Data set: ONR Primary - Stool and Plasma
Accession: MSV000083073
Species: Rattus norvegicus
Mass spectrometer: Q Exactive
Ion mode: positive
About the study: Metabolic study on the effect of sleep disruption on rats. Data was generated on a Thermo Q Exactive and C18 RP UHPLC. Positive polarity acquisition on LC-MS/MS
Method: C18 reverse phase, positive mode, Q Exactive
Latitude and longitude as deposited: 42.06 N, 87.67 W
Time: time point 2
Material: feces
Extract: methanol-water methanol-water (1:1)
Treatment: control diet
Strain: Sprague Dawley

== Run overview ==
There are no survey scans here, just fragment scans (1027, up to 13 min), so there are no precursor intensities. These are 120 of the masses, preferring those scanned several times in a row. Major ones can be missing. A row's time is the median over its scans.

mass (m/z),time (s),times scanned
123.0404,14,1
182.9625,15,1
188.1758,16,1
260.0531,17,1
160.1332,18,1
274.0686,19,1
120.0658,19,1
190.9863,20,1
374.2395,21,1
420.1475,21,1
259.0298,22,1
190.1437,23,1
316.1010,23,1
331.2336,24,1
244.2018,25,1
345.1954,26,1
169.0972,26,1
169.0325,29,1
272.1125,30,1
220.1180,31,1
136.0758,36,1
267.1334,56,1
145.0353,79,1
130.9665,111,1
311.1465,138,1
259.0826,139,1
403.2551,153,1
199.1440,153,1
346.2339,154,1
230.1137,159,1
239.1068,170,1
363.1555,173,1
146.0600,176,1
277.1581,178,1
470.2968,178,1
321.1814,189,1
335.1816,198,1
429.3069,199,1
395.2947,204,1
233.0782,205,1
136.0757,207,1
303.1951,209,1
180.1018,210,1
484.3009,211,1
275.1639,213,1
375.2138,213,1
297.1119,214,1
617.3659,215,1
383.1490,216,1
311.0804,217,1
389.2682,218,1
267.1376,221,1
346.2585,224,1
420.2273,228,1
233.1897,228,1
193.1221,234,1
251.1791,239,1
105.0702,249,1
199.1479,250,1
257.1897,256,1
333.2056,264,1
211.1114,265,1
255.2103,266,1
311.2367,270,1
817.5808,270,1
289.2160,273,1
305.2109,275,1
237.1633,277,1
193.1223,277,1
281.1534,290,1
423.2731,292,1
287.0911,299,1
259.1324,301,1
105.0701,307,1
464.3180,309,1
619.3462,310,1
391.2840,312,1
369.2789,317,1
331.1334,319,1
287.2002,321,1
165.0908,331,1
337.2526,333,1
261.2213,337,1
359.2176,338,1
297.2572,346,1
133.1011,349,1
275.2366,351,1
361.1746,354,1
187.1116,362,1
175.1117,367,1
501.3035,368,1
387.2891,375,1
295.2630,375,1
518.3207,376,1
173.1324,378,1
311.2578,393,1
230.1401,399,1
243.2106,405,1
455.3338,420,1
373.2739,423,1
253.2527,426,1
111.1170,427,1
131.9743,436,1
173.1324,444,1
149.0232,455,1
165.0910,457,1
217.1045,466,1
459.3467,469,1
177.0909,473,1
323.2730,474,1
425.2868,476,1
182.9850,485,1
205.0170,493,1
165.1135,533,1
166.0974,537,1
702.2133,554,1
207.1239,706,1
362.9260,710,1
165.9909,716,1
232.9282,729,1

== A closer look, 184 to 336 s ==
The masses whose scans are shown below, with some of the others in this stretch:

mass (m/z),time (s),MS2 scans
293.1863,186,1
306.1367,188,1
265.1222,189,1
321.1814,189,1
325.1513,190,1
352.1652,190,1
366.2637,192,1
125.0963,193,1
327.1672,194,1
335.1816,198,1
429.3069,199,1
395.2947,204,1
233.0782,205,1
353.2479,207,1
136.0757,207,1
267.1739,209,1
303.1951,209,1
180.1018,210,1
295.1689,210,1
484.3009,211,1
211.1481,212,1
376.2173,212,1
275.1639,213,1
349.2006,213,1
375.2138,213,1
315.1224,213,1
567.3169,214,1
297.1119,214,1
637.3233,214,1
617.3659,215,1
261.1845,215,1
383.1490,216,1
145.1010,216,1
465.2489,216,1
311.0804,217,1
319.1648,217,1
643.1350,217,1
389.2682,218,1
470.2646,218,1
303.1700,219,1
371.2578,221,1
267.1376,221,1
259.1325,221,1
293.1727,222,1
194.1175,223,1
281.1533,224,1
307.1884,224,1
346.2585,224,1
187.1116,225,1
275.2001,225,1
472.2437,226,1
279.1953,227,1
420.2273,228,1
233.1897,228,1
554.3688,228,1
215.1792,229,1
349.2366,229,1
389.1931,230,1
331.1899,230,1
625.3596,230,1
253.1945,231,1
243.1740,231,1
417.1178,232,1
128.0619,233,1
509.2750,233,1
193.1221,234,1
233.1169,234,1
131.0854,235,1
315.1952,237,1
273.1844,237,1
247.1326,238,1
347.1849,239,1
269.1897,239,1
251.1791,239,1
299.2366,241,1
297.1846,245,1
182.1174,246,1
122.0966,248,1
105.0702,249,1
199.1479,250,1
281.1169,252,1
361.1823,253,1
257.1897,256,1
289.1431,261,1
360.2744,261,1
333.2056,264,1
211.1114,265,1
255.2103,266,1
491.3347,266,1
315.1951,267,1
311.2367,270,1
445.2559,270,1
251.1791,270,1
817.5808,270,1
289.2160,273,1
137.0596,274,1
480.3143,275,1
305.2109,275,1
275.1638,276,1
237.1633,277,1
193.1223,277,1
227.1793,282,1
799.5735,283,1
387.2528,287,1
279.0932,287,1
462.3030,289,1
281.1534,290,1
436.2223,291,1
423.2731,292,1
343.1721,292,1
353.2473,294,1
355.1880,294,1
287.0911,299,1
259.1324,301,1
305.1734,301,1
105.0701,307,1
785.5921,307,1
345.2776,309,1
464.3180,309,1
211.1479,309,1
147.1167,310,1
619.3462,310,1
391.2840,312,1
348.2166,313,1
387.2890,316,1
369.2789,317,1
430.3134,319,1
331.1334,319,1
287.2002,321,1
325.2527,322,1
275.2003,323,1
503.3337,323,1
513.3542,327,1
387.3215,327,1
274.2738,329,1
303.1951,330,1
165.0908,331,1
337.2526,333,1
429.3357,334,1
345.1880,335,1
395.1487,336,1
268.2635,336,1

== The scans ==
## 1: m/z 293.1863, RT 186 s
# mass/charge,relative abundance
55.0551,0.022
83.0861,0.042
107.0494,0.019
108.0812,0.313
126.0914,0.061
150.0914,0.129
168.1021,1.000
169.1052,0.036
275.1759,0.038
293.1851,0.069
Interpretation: Composition C16H25N2O3+; not identified further. Confidence 0.98.
Fragment ions:
- 293.1851 = C16H25N2O3+ (precursor)
- 168.1021 = C9H14NO2+ loss of C7H11NO
- 150.0914 = C9H12NO+ loss of C7H13NO2
- 126.0914 = C7H12NO+ loss of C9H13NO2
- 108.0812 = C7H10N+ loss of C9H15NO3
- 83.0861 = C6H11+

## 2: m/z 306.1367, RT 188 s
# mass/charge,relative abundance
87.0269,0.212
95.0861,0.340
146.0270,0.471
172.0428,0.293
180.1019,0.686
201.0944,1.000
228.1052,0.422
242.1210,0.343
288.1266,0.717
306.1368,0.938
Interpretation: C13H24NO5S+; most likely C13H23NO5S as [M+H]+. No structure assigned. Confidence 0.96.
Fragment ions:
- 306.1368 = C13H24NO5S+ (precursor)
- 288.1266 = C13H22NO4S+ loss of H2O
- 242.1210 = C12H20NO2S+ loss of CH2O2 + H2O
- 228.1052 = C11H18NO2S+ loss of C2H6O3
- 201.0944 = C10H17O2S+ loss of C3H7NO3
- 180.1019 = C10H14NO2+
- 172.0428 = C7H10NO2S+ loss of C6H14O3
- 146.0270 = C5H8NO2S+ loss of C8H16O3
- 95.0861 = C7H11+
- 87.0269 = C4H7S+

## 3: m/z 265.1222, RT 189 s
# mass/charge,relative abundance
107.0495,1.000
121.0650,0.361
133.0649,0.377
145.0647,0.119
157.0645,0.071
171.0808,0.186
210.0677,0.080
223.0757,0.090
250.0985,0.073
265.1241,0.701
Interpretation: Composition C18H17O2+; not identified further. Confidence 1.00.
Chance of each structure:
- 5,6,11,12-tetrahydrochrysene-2,8-diol, Oc1ccc2c(c1)CCC1=C2CCc2cc(O)ccc21 as [M+H]+, p=6%
- 3'-methyl-2,2'-spirobi[1,3-dihydroindene]-1',5,5'-triol, CC1c2cc(O)ccc2C(O)C12Cc1ccc(O)cc1C2 as [M+H-H2O]+, p=4%
- not listed, p=90%
Fragment ions:
- 265.1241 = C18H17O2+ (precursor)
- 223.0757 = C15H11O2+ loss of C3H6
- 171.0808 = C12H11O+ loss of C6H6O
- 157.0645 = C11H9O+ loss of C7H8O
- 145.0647 = C10H9O+ loss of C8H8O
- 133.0649 = C9H9O+ loss of C9H8O
- 121.0650 = C8H9O+ loss of C10H8O
- 107.0495 = C7H7O+ loss of C11H10O

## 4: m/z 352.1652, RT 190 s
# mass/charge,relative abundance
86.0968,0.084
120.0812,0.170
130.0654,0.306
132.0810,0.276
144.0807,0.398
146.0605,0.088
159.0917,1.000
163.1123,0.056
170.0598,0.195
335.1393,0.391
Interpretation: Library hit: Trp-Phe; C20H21N3O3; [M+H]+; NC(Cc1c[nH]c2ccccc12)C(=O)NC(Cc1ccccc1)C(=O)O.
Fragment ions:
- 335.1393 = C20H19N2O3+ loss of NH3
- 170.0598 = C11H8NO+ loss of C9H14N2O2
- 159.0917 = C10H11N2+ tryptophan immonium
- 146.0605 = C9H8NO+
- 144.0807 = C10H10N+
- 132.0810 = C9H10N+ (piece *Cc1c[nH]c2ccccc12)
- 130.0654 = C9H8N+ indolylmethyl (quinolinium)
- 120.0812 = C8H10N+ phenylalanine immonium

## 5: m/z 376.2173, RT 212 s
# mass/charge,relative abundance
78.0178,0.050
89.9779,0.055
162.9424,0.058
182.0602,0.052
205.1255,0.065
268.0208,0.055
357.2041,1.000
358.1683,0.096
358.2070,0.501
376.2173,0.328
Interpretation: C20H32NaO5+; most likely C20H32O5 as [M+Na]+. No structure assigned. The selected precursor is its M+1 isotope peak. Confidence 0.89.

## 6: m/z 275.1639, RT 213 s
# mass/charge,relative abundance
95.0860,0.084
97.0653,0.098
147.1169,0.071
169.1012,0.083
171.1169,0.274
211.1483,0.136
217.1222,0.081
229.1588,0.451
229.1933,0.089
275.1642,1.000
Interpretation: [M+H]+ of C17H22O3; a weak lead is CC12CCCC3(OC1=O)C2CC=C1CC(=O)CCC13C or something close to it. Confidence 0.51.
Chance of each structure for C17H22O3 [M+H]+:
- CC12CCCC3(OC1=O)C2CC=C1CC(=O)CCC13C, p=19%
- CC1(C(=O)O)CCCC2(C)C3=CC(=O)CCC3=CCC12, p=7%
- CC12CCC(=O)C=C1CCC1C2=CCCC1(C)C(=O)O, p=6%
- CC1C(=O)CCC2(C)C1=CCC1(C(=O)O)CCCC=C21, p=5%
- not listed, p=63%
Fragment ions:
- 275.1642 = C17H23O3+ (precursor)
- 229.1588 = C16H21O+ loss of CH2O2
- 217.1222 = C14H17O2+ loss of C3H6O
- 211.1483 = C16H19+ loss of CH2O2 + H2O
- 171.1169 = C13H15+ loss of C4H8O3
- 169.1012 = C13H13+ loss of C4H10O3
- 147.1169 = C11H15+ loss of C6H8O3
- 97.0653 = C6H9O+ loss of C11H14O2
- 95.0860 = C7H11+ loss of C10H12O3

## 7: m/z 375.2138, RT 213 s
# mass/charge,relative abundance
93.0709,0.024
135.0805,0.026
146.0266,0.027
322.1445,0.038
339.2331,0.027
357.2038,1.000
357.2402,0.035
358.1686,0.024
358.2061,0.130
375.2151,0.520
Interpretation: C20H32NaO5+; most likely C20H32O5 as [M+Na]+. No structure assigned. This scan alone may not settle the call. Confidence 0.89.
Chance of each structure for C20H32O5 [M+Na]+:
- Prostaglandin E2, CCCCCC(O)C=CC1C(O)CC(=O)C1CC=CCCCC(=O)O, p=40%
- PGI2, CCCCCC(O)C=CC1C(O)CC2OC(=CCCCC(=O)O)CC21, p=21%
- PGD2 (LMFA03010004), CCCCCC(O)C=CC1C(=O)CC(O)C1CC=CCCCC(=O)O, p=8%
- Prostaglandin H2, CCCCCC(O)C=CC1C2CC(OO2)C1CC=CCCCC(=O)O, p=3%
- not listed, p=28%
Fragment ions:
- 375.2151 = C20H32NaO5+ (precursor)
- 357.2038 = C20H30NaO4+ loss of H2O

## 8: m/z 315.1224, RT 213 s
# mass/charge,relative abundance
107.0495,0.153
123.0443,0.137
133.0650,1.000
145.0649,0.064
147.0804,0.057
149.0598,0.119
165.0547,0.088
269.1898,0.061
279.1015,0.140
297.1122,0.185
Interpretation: C18H19O5+; most likely C18H18O5 as [M+H]+. No structure assigned. Confidence 0.97.
Chance of each structure for C18H18O5 [M+H]+:
- 5-Hydroxyenterolactone, O=C1OCC(Cc2cccc(O)c2)C1Cc1cc(O)cc(O)c1, p=26%
- 4'-Hydroxyenterolactone, O=C1OCC(Cc2ccc(O)c(O)c2)C1Cc1cccc(O)c1, p=10%
- 4-Hydroxyenterolactone, O=C1OCC(Cc2cccc(O)c2)C1Cc1ccc(O)c(O)c1, p=8%
- 6'-Hydroxyenterolactone, O=C1OCC(Cc2cc(O)ccc2O)C1Cc1cccc(O)c1, p=4%
- 6-Hydroxyenterolactone, O=C1OCC(Cc2cccc(O)c2)C1Cc1cc(O)ccc1O, p=4%
- not listed, p=48%
Fragment ions:
- 297.1122 = C18H17O4+ loss of H2O
- 279.1015 = C18H15O3+ loss of 2 H2O
- 165.0547 = C9H9O3+ loss of C9H10O2
- 149.0598 = C9H9O2+ loss of C9H10O3
- 147.0804 = C10H11O+ loss of C8H8O4
- 145.0649 = C10H9O+ loss of C8H10O4
- 133.0650 = C9H9O+ loss of C9H10O4
- 123.0443 = C7H7O2+ loss of C11H12O3
- 107.0495 = C7H7O+

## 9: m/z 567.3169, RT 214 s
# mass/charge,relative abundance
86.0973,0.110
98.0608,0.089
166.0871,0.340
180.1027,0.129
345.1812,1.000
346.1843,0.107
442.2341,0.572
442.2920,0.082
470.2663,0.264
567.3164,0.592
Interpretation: Fragments with one fitting formula: 166.0871 C9H12NO2+, 98.0608 C5H8NO+. Ranked ion formulas (unconfirmed): C31H43N4O6+, score 0.11. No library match.

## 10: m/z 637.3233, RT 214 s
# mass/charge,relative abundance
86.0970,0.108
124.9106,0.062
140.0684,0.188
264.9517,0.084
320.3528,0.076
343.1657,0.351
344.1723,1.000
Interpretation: Composition C34H45N4O8+; not identified further. Another ion of the same compound would help confirm this.

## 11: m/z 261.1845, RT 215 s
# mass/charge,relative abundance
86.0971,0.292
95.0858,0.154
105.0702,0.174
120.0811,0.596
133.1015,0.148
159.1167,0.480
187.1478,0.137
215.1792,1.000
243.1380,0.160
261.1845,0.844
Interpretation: Neutral losses: CH2O2 to 215.1792. Fragments with one fitting formula: 159.1167 C12H15+, 133.1015 C10H13+, 105.0702 C8H9+, 95.0858 C7H11+, 86.0971 C5H12N+. Commonly read as 86.0971 (leucine or isoleucine immonium), though other structures fit. No formula scored well. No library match.

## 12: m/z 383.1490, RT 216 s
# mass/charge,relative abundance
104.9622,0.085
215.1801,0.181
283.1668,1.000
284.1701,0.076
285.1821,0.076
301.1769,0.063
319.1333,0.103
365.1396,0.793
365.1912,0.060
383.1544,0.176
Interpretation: Ion formula probably C17H28NaO6S+. Confidence 0.64.
Fragment ions:
- 383.1544 = C17H28NaO6S+ (precursor)
- 365.1396 = C17H26NaO5S+ loss of H2O
- 285.1821 = C17H26NaO2+ loss of H2O4S
- 215.1801 = C16H23+
- 104.9622 = H2NaO3S+

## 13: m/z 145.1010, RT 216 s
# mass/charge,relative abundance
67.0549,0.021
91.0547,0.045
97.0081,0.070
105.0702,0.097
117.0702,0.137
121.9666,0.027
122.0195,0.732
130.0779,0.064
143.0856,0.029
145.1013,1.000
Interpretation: Composition C11H13+; not identified further.

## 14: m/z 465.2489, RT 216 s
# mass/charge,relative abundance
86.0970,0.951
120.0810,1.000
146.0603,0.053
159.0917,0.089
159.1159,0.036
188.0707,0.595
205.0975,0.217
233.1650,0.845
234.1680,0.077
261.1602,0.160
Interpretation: C26H33N4O4+; most likely C26H32N4O4 as [M+H]+. No structure assigned. Confidence 1.00.
Fragment ions:
- 261.1602 = C15H21N2O2+
- 233.1650 = C14H21N2O+
- 205.0975 = C11H13N2O2+
- 188.0707 = C11H10NO2+
- 159.0917 = C10H11N2+
- 146.0603 = C9H8NO+
- 120.0810 = C8H10N+
- 86.0970 = C5H12N+

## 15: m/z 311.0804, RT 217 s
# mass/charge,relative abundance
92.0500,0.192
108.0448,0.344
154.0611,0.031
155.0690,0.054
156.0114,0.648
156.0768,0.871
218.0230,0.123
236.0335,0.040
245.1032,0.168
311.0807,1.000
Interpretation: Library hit: Sulfadimethoxine; C12H14N4O4S; [M+H]+; c1cc(S(=O)(=O)Nc2cc(OC)nc(OC)n2)ccc1N.
Fragment ions:
- 311.0807 = C12H15N4O4S+ (precursor)
- 245.1032 = C12H13N4O2+ loss of H2O2S
- 218.0230 = C6H8N3O4S+ (piece *S(=O)(=O)Nc1cc(OC)nc(OC)n1)
- 156.0768 = C6H10N3O2+ (piece *Nc1cc(OC)nc(OC)n1)
- 156.0114 = C6H6NO2S+ (piece *S(=O)(=O)c1ccc(N)cc1)
- 154.0611 = C6H8N3O2+ (piece *Nc1cc(OC)nc(OC)n1)
- 108.0448 = C6H6NO+
- 92.0500 = C6H6N+ (piece *c1ccc(N)cc1)

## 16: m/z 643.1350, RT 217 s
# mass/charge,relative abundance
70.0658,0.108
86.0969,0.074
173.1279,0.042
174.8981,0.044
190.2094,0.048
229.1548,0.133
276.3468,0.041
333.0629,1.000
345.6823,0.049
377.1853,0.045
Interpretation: Appears at about the same time as scan 15, and together they fit one molecule, C12H14N4O4S, as [M+H]+ there and [2M+Na]+ here. Likely Sulfadimethoxine, COc1cc(NS(=O)(=O)c2ccc(N)cc2)nc(OC)n1 (C12H14N4O4S, [2M+Na]+). Confidence 0.74. Likely class: Benzene and substituted derivatives. Another ion of the same compound would help confirm this.
Fragment ions:
- 229.1548 = C11H21N2O3+
- 173.1279 = C8H17N2O2+
- 86.0969 = C5H12N+
- 70.0658 = C4H8N+

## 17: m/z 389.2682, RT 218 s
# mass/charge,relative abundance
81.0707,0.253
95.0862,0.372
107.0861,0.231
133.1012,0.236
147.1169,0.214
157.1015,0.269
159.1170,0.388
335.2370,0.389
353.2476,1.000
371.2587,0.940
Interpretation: C24H37O4+; most likely C24H40O6 as [M+H-2H2O]+. No structure assigned. Confidence 0.81.
Chance of each structure:
- 3beta,7alpha,12alpha-Trihydroxychol-5-en-24-oic Acid, CC(CCC(=O)O)C1CCC2C3C(O)C=C4CC(O)CCC4(C)C3CC(O)C12C as [M+H-H2O]+, p=11%
- CC(CCC(=O)O)C1CCC2C3C(O)C(O)C4CC(O)CCC4(C)C3CC(O)C12C as [M+H-2H2O]+, p=5%
- CC(CCC(=O)O)C1CCC2C3C(=O)C(O)C4CC(O)CCC4(C)C3CCC12C as [M+H-H2O]+, p=4%
- not listed, p=80%
Fragment ions:
- 371.2587 = C24H35O3+ loss of H2O
- 353.2476 = C24H33O2+ loss of 2 H2O
- 335.2370 = C24H31O+ loss of 3 H2O
- 159.1170 = C12H15+
- 157.1015 = C12H13+
- 147.1169 = C11H15+
- 133.1012 = C10H13+
- 107.0861 = C8H11+
- 95.0862 = C7H11+
- 81.0707 = C6H9+

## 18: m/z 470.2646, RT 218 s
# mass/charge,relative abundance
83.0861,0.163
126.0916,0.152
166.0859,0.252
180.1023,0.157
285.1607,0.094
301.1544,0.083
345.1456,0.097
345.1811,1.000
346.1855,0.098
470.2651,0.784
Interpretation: Ion formula probably C26H36N3O5+. May be an in-source fragment. Confidence 0.85.
Fragment ions:
- 470.2651 = C26H36N3O5+ (precursor)
- 345.1811 = C19H25N2O4+ loss of C7H11NO
- 345.1456 = C18H21N2O5+ loss of C8H15N
- 301.1544 = C17H21N2O3+ loss of C9H15NO2
- 285.1607 = C17H21N2O2+ loss of C9H15NO3
- 180.1023 = C10H14NO2+
- 166.0859 = C9H12NO2+
- 126.0916 = C7H12NO+
- 83.0861 = C6H11+

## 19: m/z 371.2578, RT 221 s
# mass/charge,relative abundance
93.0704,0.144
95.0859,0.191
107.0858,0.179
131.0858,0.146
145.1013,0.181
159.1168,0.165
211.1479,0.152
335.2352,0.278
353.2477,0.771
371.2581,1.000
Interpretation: C24H35O3+; most likely C24H38O5 as [M+H-2H2O]+. No structure assigned. Confidence 0.78.
Chance of each structure for C24H38O5 [M+H-2H2O]+:
- CC(CCC(=O)O)C1CCC2C3C(=CC(O)C12C)C1(C)CCC(O)CC1CC3O, p=12%
- CC(CCC(=O)O)C1CCC2C3C(=O)C(O)C4CC(O)CCC4(C)C3CCC12C, p=10%
- CC(CCC(=O)O)C1CCC2C3C(O)C=C4CC(O)CCC4(C)C3C(O)CC12C, p=3%
- not listed, p=75%
Fragment ions:
- 371.2581 = C24H35O3+ (precursor)
- 353.2477 = C24H33O2+ loss of H2O
- 211.1479 = C16H19+ loss of C8H16O3
- 159.1168 = C12H15+
- 145.1013 = C11H13+
- 131.0858 = C10H11+
- 107.0858 = C8H11+
- 95.0859 = C7H11+
- 93.0704 = C7H9+

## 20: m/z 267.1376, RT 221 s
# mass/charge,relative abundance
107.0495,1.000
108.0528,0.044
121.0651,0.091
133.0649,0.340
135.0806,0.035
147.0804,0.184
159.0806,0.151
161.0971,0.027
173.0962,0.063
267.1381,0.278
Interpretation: C18H19O2+; most likely C18H18O2 as [M+H]+. No structure assigned. Confidence 0.79.
Chance of each structure for C18H18O2 [M+H]+:
- 4b,5,6,10b,11,12-hexahydrochrysene-2,8-diol, Oc1ccc2c(c1)CCC1c3ccc(O)cc3CCC21, p=8%
- Oc1ccc2c(c1)CCC1(C2)Cc2ccc(O)cc2C1, p=5%
- Oc1ccc2c(c1)CC1(CC2)Cc2ccc(O)cc2C1, p=4%
- not listed, p=83%
Fragment ions:
- 267.1381 = C18H19O2+ (precursor)
- 173.0962 = C12H13O+ loss of C6H6O
- 159.0806 = C11H11O+ loss of C7H8O
- 147.0804 = C10H11O+ loss of C8H8O
- 133.0649 = C9H9O+ loss of C9H10O
- 121.0651 = C8H9O+ loss of C10H10O
- 107.0495 = C7H7O+ loss of C11H12O

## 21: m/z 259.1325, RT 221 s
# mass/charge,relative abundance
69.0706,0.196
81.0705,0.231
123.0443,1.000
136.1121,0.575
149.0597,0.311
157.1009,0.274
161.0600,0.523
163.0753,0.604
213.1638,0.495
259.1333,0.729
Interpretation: Composition C16H19O3+; not identified further. Confidence 0.98.
Fragment ions:
- 259.1333 = C16H19O3+ (precursor)
- 163.0753 = C10H11O2+ loss of C6H8O
- 161.0600 = C10H9O2+ loss of C6H10O
- 157.1009 = C12H13+ loss of C4H6O3
- 149.0597 = C9H9O2+ loss of C7H10O
- 123.0443 = C7H7O2+ loss of C9H12O
- 81.0705 = C6H9+ loss of C10H10O3
- 69.0706 = C5H9+ loss of C11H10O3

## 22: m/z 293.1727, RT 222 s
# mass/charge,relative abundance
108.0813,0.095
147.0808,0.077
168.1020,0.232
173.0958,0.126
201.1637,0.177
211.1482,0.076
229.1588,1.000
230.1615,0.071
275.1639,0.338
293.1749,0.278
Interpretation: Ion formula probably C17H25O4+. Confidence 0.80.
Fragment ions:
- 293.1749 = C17H25O4+ (precursor)
- 275.1639 = C17H23O3+ loss of H2O
- 229.1588 = C16H21O+ loss of CH2O2 + H2O
- 211.1482 = C16H19+
- 201.1637 = C15H21+ loss of C2H4O4
- 173.0958 = C12H13O+ loss of C5H12O3
- 147.0808 = C10H11O+ loss of C7H14O3

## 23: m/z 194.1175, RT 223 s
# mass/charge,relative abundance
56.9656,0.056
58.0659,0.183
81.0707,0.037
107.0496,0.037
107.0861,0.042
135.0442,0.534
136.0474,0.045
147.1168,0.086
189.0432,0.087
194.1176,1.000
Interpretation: Composition C11H16NO2+; not identified further. Confidence 1.00.
Fragment ions:
- 194.1176 = C11H16NO2+ (precursor)
- 135.0442 = C8H7O2+ loss of C3H9N
- 107.0861 = C8H11+ loss of C3H5NO2
- 107.0496 = C7H7O+ loss of C4H9NO
- 81.0707 = C6H9+ loss of C5H7NO2
- 58.0659 = C3H8N+ loss of C8H8O2

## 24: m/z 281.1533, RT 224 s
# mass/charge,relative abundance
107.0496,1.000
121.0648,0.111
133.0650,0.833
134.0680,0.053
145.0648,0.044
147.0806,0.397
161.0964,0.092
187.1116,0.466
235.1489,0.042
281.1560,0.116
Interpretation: Composition C19H21O2+; not identified further. Confidence 0.98.
Fragment ions:
- 281.1560 = C19H21O2+ (precursor)
- 235.1489 = C18H19+ loss of CH2O2
- 187.1116 = C13H15O+ loss of C6H6O
- 161.0964 = C11H13O+ loss of C8H8O
- 147.0806 = C10H11O+ loss of C9H10O
- 145.0648 = C10H9O+ loss of C9H12O
- 133.0650 = C9H9O+ loss of C10H12O
- 121.0648 = C8H9O+ loss of C11H12O
- 107.0496 = C7H7O+ loss of C12H14O

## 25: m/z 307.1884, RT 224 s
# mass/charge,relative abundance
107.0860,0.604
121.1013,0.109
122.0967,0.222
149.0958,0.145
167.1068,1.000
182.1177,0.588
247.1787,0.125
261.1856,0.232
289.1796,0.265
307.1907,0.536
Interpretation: Ion formula probably C18H27O4+. Confidence 0.80.
Fragment ions:
- 307.1907 = C18H27O4+ (precursor)
- 289.1796 = C18H25O3+ loss of H2O
- 261.1856 = C17H25O2+ loss of CH2O2
- 167.1068 = C10H15O2+ loss of C8H12O2
- 149.0958 = C10H13O+ loss of C8H14O3
- 121.1013 = C9H13+ loss of C9H14O4
- 107.0860 = C8H11+

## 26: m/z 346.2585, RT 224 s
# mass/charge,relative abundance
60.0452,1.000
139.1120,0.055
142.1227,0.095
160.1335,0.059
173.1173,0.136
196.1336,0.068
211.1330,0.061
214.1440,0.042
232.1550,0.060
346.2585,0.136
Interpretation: Fragments with one fitting formula: 173.1173 C9H17O3+, 160.1335 C8H18NO2+, 142.1227 C8H16NO+, 139.1120 C9H15O+. No formula scored well. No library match.

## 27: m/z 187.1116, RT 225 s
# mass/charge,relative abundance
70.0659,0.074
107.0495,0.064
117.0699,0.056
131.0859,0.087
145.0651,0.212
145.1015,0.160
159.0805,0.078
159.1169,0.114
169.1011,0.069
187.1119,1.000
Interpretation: Neutral losses: CO to 159.1169, C2H4 to 159.0805, C2H2O to 145.1015, C3H6 to 145.0651. Fragments with one fitting formula: 169.1011 C13H13+, 159.1169 C12H15+, 145.1015 C11H13+, 131.0859 C10H11+, 117.0699 C9H9+, 107.0495 C7H7O+. No formula scored well. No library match.

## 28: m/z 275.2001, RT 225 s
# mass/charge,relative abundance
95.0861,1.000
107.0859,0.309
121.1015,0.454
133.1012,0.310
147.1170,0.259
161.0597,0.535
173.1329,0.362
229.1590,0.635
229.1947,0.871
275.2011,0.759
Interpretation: Composition C18H27O2+; not identified further. Confidence 1.00.
Fragment ions:
- 275.2011 = C18H27O2+ (precursor)
- 229.1947 = C17H25+ loss of CH2O2
- 229.1590 = C16H21O+ loss of C2H6O
- 173.1329 = C13H17+ loss of C5H10O2
- 161.0597 = C10H9O2+ loss of C8H18
- 147.1170 = C11H15+ loss of C7H12O2
- 133.1012 = C10H13+ loss of C8H14O2
- 121.1015 = C9H13+ loss of C9H14O2
- 107.0859 = C8H11+ loss of C10H16O2
- 95.0861 = C7H11+ loss of C11H16O2

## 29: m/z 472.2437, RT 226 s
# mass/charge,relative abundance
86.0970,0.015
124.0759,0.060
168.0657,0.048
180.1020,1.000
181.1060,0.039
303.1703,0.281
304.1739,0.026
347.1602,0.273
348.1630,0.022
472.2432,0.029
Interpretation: Fragments with one fitting formula: 124.0759 C7H10NO+. Ranked ion formulas (unconfirmed): C25H34N3O6+, score 0.50. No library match.

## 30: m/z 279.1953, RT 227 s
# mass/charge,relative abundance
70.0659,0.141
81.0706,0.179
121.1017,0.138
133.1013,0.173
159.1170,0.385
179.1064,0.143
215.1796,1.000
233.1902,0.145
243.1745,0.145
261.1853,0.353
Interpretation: Neutral losses: H2O to 261.1853, 2 H2O to 243.1745, CH2O2 to 233.1902, CH2O2 + H2O to 215.1796. Fragments with one fitting formula: 159.1170 C12H15+, 133.1013 C10H13+, 121.1017 C9H13+, 81.0706 C6H9+. No formula scored well. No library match.

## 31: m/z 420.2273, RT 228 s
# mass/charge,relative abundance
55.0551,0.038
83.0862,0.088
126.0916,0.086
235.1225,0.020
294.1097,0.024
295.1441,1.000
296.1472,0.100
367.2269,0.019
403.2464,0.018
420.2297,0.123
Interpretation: C25H30N3O3+; most likely C25H29N3O3 as [M+H]+. No structure assigned. Confidence 0.70.
Fragment ions:
- 420.2297 = C25H30N3O3+ (precursor)
- 295.1441 = C18H19N2O2+ loss of C7H11NO
- 126.0916 = C7H12NO+
- 83.0862 = C6H11+

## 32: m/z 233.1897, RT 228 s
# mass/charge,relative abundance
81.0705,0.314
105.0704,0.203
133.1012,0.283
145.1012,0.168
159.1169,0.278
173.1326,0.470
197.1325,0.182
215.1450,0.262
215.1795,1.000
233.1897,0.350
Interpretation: Composition C16H25O+; not identified further. Confidence 1.00.
Fragment ions:
- 233.1897 = C16H25O+ (precursor)
- 215.1795 = C16H23+ loss of H2O
- 173.1326 = C13H17+ loss of C3H8O
- 159.1169 = C12H15+ loss of C4H10O
- 145.1012 = C11H13+ loss of C5H12O
- 133.1012 = C10H13+ loss of C6H12O
- 105.0704 = C8H9+ loss of C8H16O
- 81.0705 = C6H9+ loss of C10H16O

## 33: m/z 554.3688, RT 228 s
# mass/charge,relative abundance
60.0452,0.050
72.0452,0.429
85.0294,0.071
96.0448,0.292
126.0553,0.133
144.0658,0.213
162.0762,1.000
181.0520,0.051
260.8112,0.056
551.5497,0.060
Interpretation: C30H52NO8+; most likely C30H51NO8 as [M+H]+. No structure assigned. Confidence 0.89.
Fragment ions:
- 162.0762 = C6H12NO4+
- 144.0658 = C6H10NO3+
- 126.0553 = C6H8NO2+
- 96.0448 = C5H6NO+
- 85.0294 = C4H5O2+
- 72.0452 = C3H6NO+
- 60.0452 = C2H6NO+

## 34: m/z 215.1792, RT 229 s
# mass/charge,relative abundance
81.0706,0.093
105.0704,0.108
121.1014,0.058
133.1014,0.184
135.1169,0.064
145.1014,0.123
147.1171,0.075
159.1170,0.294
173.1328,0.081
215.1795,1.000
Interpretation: Composition C16H23+; not identified further. Confidence 1.00.
Fragment ions:
- 215.1795 = C16H23+ (precursor)
- 173.1328 = C13H17+ loss of C3H6
- 159.1170 = C12H15+ loss of C4H8
- 147.1171 = C11H15+ loss of C5H8
- 145.1014 = C11H13+ loss of C5H10
- 135.1169 = C10H15+ loss of C6H8
- 133.1014 = C10H13+ loss of C6H10
- 121.1014 = C9H13+ loss of C7H10
- 105.0704 = C8H9+ loss of C8H14
- 81.0706 = C6H9+ loss of C10H14

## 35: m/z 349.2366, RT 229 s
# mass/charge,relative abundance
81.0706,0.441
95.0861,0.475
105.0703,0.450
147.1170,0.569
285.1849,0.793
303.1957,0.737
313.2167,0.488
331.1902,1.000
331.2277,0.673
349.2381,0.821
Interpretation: Composition C21H33O4+; not identified further. Confidence 1.00.
Fragment ions:
- 349.2381 = C21H33O4+ (precursor)
- 331.2277 = C21H31O3+ loss of H2O
- 313.2167 = C21H29O2+ loss of 2 H2O
- 303.1957 = C19H27O3+ loss of C2H6O
- 285.1849 = C19H25O2+
- 147.1170 = C11H15+
- 105.0703 = C8H9+
- 95.0861 = C7H11+
- 81.0706 = C6H9+

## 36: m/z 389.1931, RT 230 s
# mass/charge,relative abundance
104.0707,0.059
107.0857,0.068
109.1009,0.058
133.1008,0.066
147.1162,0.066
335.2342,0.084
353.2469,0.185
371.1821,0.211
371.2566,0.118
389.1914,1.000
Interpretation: Fragments with one fitting formula: 109.1009 C8H13+, 107.0857 C8H11+, 104.0707 C4H10NO2+. No formula scored well. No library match.

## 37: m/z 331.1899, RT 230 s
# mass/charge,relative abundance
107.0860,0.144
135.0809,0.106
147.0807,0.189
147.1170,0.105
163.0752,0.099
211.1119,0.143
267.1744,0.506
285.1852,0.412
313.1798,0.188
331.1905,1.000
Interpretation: Composition C20H27O4+; not identified further. Confidence 1.00.
Fragment ions:
- 331.1905 = C20H27O4+ (precursor)
- 313.1798 = C20H25O3+ loss of H2O
- 285.1852 = C19H25O2+ loss of CH2O2
- 267.1744 = C19H23O+ loss of CH2O2 + H2O
- 211.1119 = C15H15O+ loss of C5H12O3
- 163.0752 = C10H11O2+ loss of C10H16O2
- 147.1170 = C11H15+ loss of C9H12O4
- 147.0807 = C10H11O+ loss of C10H16O3
- 135.0809 = C9H11O+ loss of C11H16O3
- 107.0860 = C8H11+

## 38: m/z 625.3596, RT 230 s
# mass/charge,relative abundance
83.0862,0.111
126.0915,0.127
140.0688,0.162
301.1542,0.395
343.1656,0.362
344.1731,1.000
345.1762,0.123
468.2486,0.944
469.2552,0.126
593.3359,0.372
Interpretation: C34H49N4O7+; most likely C34H48N4O7 as [M+H]+. No structure assigned. Confidence 0.96.
Fragment ions:
- 593.3359 = C33H45N4O6+ loss of CH4O
- 344.1731 = C19H24N2O4+•
- 343.1656 = C19H23N2O4+
- 140.0688 = C5H8N4O+•
- 126.0915 = C7H12NO+
- 83.0862 = C6H11+

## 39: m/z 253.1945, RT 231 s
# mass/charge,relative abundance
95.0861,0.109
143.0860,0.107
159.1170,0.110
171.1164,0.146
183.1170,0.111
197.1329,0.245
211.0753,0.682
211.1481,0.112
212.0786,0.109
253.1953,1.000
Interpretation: Composition C19H25+; not identified further. Confidence 1.00.
Chance of each structure:
- Dehydroepiandrosterone, CC12CCC3C(CC=C4CC(O)CCC43C)C1CCC2=O as [M+H-2H2O]+, p=11%
- C=C1CCCC2(C)c3ccc(C(C)C)cc3C(O)CC12 as [M+H-H2O]+, p=5%
- C=CC1(C)C=C2CCC3C(=C)C(O)CCC3(C)C2CC1O as [M+H-2H2O]+, p=5%
- not listed, p=79%
Fragment ions:
- 253.1953 = C19H25+ (precursor)
- 211.1481 = C16H19+ loss of C3H6
- 197.1329 = C15H17+ loss of C4H8
- 183.1170 = C14H15+ loss of C5H10
- 171.1164 = C13H15+ loss of C6H10
- 159.1170 = C12H15+ loss of C7H10
- 143.0860 = C11H11+ loss of C8H14
- 95.0861 = C7H11+ loss of C12H14

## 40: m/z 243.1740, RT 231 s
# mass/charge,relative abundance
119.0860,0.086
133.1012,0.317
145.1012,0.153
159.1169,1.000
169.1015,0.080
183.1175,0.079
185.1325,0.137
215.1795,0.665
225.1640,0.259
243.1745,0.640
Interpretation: Composition C17H23O+; not identified further. Confidence 1.00.
Fragment ions:
- 243.1745 = C17H23O+ (precursor)
- 225.1640 = C17H21+ loss of H2O
- 215.1795 = C16H23+ loss of CO
- 185.1325 = C14H17+ loss of C3H6O
- 183.1175 = C14H15+ loss of C3H8O
- 169.1015 = C13H13+ loss of C4H10O
- 159.1169 = C12H15+ loss of C5H8O
- 145.1012 = C11H13+ loss of C6H10O
- 133.1012 = C10H13+ loss of C7H10O
- 119.0860 = C9H11+ loss of C8H12O

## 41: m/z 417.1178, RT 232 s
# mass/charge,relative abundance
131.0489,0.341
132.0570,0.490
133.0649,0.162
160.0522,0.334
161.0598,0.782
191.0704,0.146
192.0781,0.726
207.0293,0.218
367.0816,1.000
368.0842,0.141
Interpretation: [M+H]+ of C21H20O9; a weak lead is Cleomiscosin C, COc1cc(C2Oc3c(OC)cc4ccc(=O)oc4c3OC2CO)cc(OC)c1O or something close to it. Confidence 0.52.
Chance of each structure for C21H20O9 [M+H]+:
- Cleomiscosin C, COc1cc(C2Oc3c(OC)cc4ccc(=O)oc4c3OC2CO)cc(OC)c1O, p=43%
- Clemiscosin D, COc1cc(C2Oc3c(c(OC)cc4ccc(=O)oc34)OC2CO)cc(OC)c1O, p=20%
- COc1cc2ccc(=O)oc2c2c1OC(CO)C(c1ccc(O)c(OC)c1OC)O2, p=3%
- not listed, p=34%
Fragment ions:
- 367.0816 = C20H15O7+
- 207.0293 = C10H7O5+
- 192.0781 = C11H12O3+•
- 191.0704 = C11H11O3+
- 161.0598 = C10H9O2+
- 160.0522 = C10H8O2+•
- 133.0649 = C9H9O+
- 132.0570 = C9H8O+•
- 131.0489 = C9H7O+

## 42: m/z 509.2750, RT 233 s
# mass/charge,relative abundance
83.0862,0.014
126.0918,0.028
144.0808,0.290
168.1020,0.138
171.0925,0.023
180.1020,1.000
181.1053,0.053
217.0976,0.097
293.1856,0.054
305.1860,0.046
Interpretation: Fragments with one fitting formula: 144.0808 C10H10N+. Ranked ion formulas (unconfirmed): C28H37N4O5+, score 0.11. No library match.

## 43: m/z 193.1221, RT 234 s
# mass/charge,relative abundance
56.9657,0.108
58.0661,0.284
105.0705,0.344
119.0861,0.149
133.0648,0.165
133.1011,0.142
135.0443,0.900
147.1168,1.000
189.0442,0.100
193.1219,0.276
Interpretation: C12H17O2+; most likely C12H16O2 as [M+H]+. No structure assigned. Confidence 0.93.
Chance of each structure for C12H16O2 [M+H]+:
- Senkyunolide A, CCCCC1OC(=O)C2=C1CCC=C2, p=37%
- 5-methyl-2-oxatricyclo[6.3.1.04,12]dodec-7-en-3-one, CC1CC=C2CCCC3OC(=O)C1C23, p=8%
- CCC1(C)C2OC(=O)C3C=CCCC321, p=3%
- not listed, p=52%
Fragment ions:
- 193.1219 = C12H17O2+ (precursor)
- 147.1168 = C11H15+ loss of CH2O2
- 135.0443 = C8H7O2+ loss of C4H10
- 133.1011 = C10H13+ loss of C2H4O2
- 133.0648 = C9H9O+ loss of C3H8O
- 119.0861 = C9H11+ loss of C3H6O2
- 105.0705 = C8H9+ loss of C4H8O2

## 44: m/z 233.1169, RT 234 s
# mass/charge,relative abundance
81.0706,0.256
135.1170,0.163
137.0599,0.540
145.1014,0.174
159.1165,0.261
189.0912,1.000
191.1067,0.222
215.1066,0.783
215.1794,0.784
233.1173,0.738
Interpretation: Composition C14H17O3+; not identified further. Confidence 1.00.
Chance of each structure for C14H18O4 [M+H-H2O]+:
- delta-CEHC, Cc1cc(O)cc2c1OC(C)(CCC(=O)O)CC2, p=15%
- not listed, p=85%
Fragment ions:
- 233.1173 = C14H17O3+ (precursor)
- 215.1066 = C14H15O2+ loss of H2O
- 191.1067 = C12H15O2+ loss of C2H2O
- 189.0912 = C12H13O2+ loss of C2H4O
- 159.1165 = C12H15+ loss of C2H2O3
- 145.1014 = C11H13+ loss of C3H4O3
- 137.0599 = C8H9O2+ loss of C6H8O
- 135.1170 = C10H15+ loss of C4H2O3
- 81.0706 = C6H9+ loss of C8H8O3

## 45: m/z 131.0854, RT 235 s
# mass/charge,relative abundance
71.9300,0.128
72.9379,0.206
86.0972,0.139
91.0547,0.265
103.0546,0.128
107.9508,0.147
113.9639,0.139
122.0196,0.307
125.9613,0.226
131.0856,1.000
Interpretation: Neutral losses: C2H4 to 103.0546. Fragments with one fitting formula: 103.0546 C8H7+, 91.0547 C7H7+. Commonly read as 91.0547 (benzyl or tropylium), though other structures fit. No formula scored well. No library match.

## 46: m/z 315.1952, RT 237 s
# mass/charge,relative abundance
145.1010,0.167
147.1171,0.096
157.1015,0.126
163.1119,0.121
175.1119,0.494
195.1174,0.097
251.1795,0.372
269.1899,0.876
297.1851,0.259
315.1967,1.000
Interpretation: Composition C20H27O3+; not identified further. Confidence 1.00.
Fragment ions:
- 315.1967 = C20H27O3+ (precursor)
- 297.1851 = C20H25O2+ loss of H2O
- 269.1899 = C19H25O+ loss of CH2O2
- 251.1795 = C19H23+ loss of CH2O2 + H2O
- 195.1174 = C15H15+ loss of C5H12O3
- 175.1119 = C12H15O+ loss of C8H12O2
- 163.1119 = C11H15O+ loss of C9H12O2
- 157.1015 = C12H13+ loss of C8H14O3
- 147.1171 = C11H15+ loss of C9H12O3
- 145.1010 = C11H13+ loss of C9H14O3

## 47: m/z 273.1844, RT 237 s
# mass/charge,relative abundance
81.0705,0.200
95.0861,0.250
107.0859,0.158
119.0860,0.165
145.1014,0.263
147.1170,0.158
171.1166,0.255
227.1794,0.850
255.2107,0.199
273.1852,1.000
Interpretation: Composition C18H25O2+; not identified further. Confidence 1.00.
Fragment ions:
- 273.1852 = C18H25O2+ (precursor)
- 227.1794 = C17H23+ loss of CH2O2
- 171.1166 = C13H15+ loss of C5H10O2
- 147.1170 = C11H15+ loss of C7H10O2
- 145.1014 = C11H13+ loss of C7H12O2
- 119.0860 = C9H11+ loss of C9H14O2
- 107.0859 = C8H11+ loss of C10H14O2
- 95.0861 = C7H11+ loss of C11H14O2
- 81.0705 = C6H9+ loss of C12H16O2

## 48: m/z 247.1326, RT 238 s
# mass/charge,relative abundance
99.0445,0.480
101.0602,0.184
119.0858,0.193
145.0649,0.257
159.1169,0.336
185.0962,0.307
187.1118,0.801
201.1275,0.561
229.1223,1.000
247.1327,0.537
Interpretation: Composition C15H19O3+; not identified further. Confidence 1.00.
Fragment ions:
- 247.1327 = C15H19O3+ (precursor)
- 229.1223 = C15H17O2+ loss of H2O
- 201.1275 = C14H17O+ loss of CH2O2
- 187.1118 = C13H15O+ loss of C2H4O2
- 185.0962 = C13H13O+ loss of C2H6O2
- 159.1169 = C12H15+ loss of C3H4O3
- 145.0649 = C10H9O+ loss of C5H10O2
- 119.0858 = C9H11+ loss of C6H8O3
- 101.0602 = C5H9O2+ loss of C10H10O
- 99.0445 = C5H7O2+ loss of C10H12O

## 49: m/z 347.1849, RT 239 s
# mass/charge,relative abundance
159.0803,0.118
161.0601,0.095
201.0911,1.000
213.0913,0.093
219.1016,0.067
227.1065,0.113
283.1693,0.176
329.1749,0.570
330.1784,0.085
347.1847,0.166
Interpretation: Composition C20H27O5+; not identified further. Confidence 1.00.
Fragment ions:
- 347.1847 = C20H27O5+ (precursor)
- 329.1749 = C20H25O4+ loss of H2O
- 283.1693 = C19H23O2+ loss of CH2O2 + H2O
- 227.1065 = C15H15O2+ loss of C5H12O3
- 219.1016 = C13H15O3+ loss of C7H12O2
- 213.0913 = C14H13O2+ loss of C6H14O3
- 201.0911 = C13H13O2+ loss of C7H14O3
- 161.0601 = C10H9O2+ loss of C10H18O3
- 159.0803 = C11H11O+ loss of C9H16O4

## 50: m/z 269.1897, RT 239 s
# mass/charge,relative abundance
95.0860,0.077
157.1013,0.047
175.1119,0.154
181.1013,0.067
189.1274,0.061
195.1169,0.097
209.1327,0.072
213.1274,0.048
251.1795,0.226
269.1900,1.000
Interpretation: Composition C19H25O+; not identified further. Confidence 1.00.
Fragment ions:
- 269.1900 = C19H25O+ (precursor)
- 251.1795 = C19H23+ loss of H2O
- 213.1274 = C15H17O+ loss of C4H8
- 209.1327 = C16H17+ loss of C3H8O
- 195.1169 = C15H15+ loss of C4H10O
- 189.1274 = C13H17O+ loss of C6H8
- 181.1013 = C14H13+ loss of C5H12O
- 175.1119 = C12H15O+ loss of C7H10
- 157.1013 = C12H13+ loss of C7H12O
- 95.0860 = C7H11+ loss of C12H14O

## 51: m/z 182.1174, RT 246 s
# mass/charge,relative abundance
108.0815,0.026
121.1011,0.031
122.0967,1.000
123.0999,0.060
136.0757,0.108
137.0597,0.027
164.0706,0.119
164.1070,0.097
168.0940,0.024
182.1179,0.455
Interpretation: C10H16NO2+; most likely C10H15NO2 as [M+H]+. No structure assigned. Confidence 0.79.
Fragment ions:
- 182.1179 = C10H16NO2+ (precursor)
- 164.1070 = C10H14NO+ loss of H2O
- 136.0757 = C8H10NO+ loss of C2H6O
- 122.0967 = C8H12N+ loss of C2H4O2

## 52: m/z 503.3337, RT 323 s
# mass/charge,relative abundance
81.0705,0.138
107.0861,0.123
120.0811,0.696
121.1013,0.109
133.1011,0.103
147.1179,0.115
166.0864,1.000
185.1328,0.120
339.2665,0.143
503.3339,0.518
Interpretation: Fragments with one fitting formula: 133.1011 C10H13+, 121.1013 C9H13+, 120.0811 C8H10N+, 107.0861 C8H11+, 81.0705 C6H9+. Commonly read as 120.0811 (phenylalanine immonium), though other structures fit. No formula scored well. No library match.

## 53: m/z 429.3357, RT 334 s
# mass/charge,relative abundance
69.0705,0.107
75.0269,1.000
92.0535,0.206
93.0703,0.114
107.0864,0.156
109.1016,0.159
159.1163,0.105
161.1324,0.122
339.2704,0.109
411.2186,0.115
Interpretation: Ion formula probably C28H45O3+. Some main peaks are unassigned, so the spectrum may be mixed.

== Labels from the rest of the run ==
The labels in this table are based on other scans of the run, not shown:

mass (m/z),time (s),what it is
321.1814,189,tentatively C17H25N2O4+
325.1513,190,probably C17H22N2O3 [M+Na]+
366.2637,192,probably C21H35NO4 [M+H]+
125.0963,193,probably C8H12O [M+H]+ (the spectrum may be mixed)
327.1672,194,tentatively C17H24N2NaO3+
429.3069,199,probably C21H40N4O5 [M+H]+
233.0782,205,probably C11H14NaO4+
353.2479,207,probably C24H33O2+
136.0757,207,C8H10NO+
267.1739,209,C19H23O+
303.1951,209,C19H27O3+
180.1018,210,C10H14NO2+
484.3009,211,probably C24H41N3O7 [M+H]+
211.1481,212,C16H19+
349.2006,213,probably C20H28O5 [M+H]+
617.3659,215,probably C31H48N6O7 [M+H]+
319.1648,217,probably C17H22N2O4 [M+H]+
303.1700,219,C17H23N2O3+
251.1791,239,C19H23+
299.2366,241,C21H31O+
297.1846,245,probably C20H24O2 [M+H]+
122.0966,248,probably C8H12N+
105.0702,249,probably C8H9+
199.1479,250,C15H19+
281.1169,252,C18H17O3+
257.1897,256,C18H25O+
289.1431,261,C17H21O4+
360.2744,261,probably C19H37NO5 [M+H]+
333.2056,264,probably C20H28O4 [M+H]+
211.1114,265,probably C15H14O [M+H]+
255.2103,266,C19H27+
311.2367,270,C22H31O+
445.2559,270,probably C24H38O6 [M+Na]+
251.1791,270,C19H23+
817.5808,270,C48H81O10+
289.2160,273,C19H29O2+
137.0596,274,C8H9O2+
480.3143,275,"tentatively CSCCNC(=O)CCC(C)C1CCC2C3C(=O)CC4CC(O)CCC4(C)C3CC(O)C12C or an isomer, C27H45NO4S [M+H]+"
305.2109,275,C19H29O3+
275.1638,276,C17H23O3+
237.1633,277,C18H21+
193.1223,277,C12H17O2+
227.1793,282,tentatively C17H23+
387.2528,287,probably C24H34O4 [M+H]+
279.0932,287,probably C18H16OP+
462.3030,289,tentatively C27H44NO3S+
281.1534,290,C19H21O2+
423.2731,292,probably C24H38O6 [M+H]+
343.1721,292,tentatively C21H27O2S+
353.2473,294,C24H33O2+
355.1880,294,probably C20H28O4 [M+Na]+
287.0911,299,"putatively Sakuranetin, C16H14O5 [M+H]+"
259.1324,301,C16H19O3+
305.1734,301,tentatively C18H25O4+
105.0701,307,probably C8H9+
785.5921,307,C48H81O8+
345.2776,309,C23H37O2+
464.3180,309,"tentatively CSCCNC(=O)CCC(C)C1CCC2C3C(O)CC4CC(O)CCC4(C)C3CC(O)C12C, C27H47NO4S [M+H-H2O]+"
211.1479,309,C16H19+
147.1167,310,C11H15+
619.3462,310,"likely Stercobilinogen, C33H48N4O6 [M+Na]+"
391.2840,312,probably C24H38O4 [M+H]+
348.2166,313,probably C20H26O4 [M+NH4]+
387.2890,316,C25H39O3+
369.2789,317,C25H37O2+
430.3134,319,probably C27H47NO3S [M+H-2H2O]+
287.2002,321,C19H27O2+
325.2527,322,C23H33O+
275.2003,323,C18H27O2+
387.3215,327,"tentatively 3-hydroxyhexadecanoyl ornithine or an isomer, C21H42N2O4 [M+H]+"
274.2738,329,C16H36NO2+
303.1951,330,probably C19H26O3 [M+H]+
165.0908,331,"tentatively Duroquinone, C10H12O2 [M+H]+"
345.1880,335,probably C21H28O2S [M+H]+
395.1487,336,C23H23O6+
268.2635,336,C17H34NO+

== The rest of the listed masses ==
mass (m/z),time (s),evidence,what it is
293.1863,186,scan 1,C16H25N2O3+
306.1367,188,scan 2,probably C13H23NO5S [M+H]+
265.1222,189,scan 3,C18H17O2+
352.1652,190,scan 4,"putatively Trp-Phe, C20H21N3O3 [M+H]+"
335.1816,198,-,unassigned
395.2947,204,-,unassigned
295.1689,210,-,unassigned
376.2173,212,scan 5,perhaps an isotope peak of C20H32NaO5+
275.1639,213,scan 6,"tentatively CC12CCCC3(OC1=O)C2CC=C1CC(=O)CCC13C or an isomer, C17H22O3 [M+H]+"
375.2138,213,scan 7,probably C20H32O5 [M+Na]+
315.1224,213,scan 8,probably C18H18O5 [M+H]+
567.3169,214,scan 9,unassigned
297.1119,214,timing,probably [M+H-H2O]+ of the molecule that gives 315.1224 (C18H18O5)
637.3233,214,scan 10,probably C34H45N4O8+
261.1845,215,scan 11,unassigned
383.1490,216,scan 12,tentatively C17H28NaO6S+
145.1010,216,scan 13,probably C11H13+
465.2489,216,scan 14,probably C26H32N4O4 [M+H]+
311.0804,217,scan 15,"putatively Sulfadimethoxine, C12H14N4O4S [M+H]+, often an added standard"
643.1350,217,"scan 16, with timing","probably [2M+Na]+ of the molecule that gives 311.0804 (putatively Sulfadimethoxine), often an added standard"
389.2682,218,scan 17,probably C24H40O6 [M+H-2H2O]+
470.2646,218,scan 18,tentatively C26H36N3O5+
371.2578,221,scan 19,probably C24H38O5 [M+H-2H2O]+
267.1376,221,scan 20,probably C18H18O2 [M+H]+
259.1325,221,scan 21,C16H19O3+
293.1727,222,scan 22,tentatively C17H25O4+
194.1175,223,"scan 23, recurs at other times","C11H16NO2+ (perhaps background, or a peak's tail)"
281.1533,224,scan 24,C19H21O2+
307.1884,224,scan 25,tentatively C18H27O4+
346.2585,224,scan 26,unassigned
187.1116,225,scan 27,unassigned
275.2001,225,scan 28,C18H27O2+
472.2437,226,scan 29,unassigned
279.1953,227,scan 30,unassigned
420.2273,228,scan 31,probably C25H29N3O3 [M+H]+
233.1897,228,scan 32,C16H25O+
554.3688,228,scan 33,probably C30H51NO8 [M+H]+
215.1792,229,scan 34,C16H23+
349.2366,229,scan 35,C21H33O4+
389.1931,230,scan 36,unassigned
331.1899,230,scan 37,C20H27O4+
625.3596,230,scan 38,probably C34H48N4O7 [M+H]+
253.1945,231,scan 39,C19H25+
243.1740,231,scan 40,C17H23O+
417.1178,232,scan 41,"tentatively Cleomiscosin C or an isomer, C21H20O9 [M+H]+"
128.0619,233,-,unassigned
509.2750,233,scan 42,unassigned
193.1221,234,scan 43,probably C12H16O2 [M+H]+
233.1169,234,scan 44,C14H17O3+
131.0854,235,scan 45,unassigned
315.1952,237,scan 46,C20H27O3+
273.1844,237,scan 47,C18H25O2+
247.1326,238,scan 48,C15H19O3+
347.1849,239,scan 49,C20H27O5+
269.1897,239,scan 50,C19H25O+
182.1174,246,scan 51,probably C10H15NO2 [M+H]+
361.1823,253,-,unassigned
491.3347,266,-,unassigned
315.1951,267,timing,probably [M+H-H2O]+ of the molecule that gives 333.2056 (C20H28O4)
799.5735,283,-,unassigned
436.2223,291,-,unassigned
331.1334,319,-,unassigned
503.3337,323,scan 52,unassigned
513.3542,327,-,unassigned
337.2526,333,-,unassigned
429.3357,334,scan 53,tentatively C28H45O3+ (the spectrum may be mixed)

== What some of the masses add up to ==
- At 213 s, 2 masses probably come from one molecule, C18H18O5: 315.1224 [M+H]+ and 297.1119 [M+H-H2O]+.
- At 217 s, 2 masses probably come from one molecule, putatively Sulfadimethoxine (C12H14N4O4S), often an added standard: 311.0804 [M+H]+ and 643.1350 [2M+Na]+.
- At 264 s, 2 masses probably come from one molecule, C20H28O4: 333.2056 [M+H]+ and 315.1951 [M+H-H2O]+.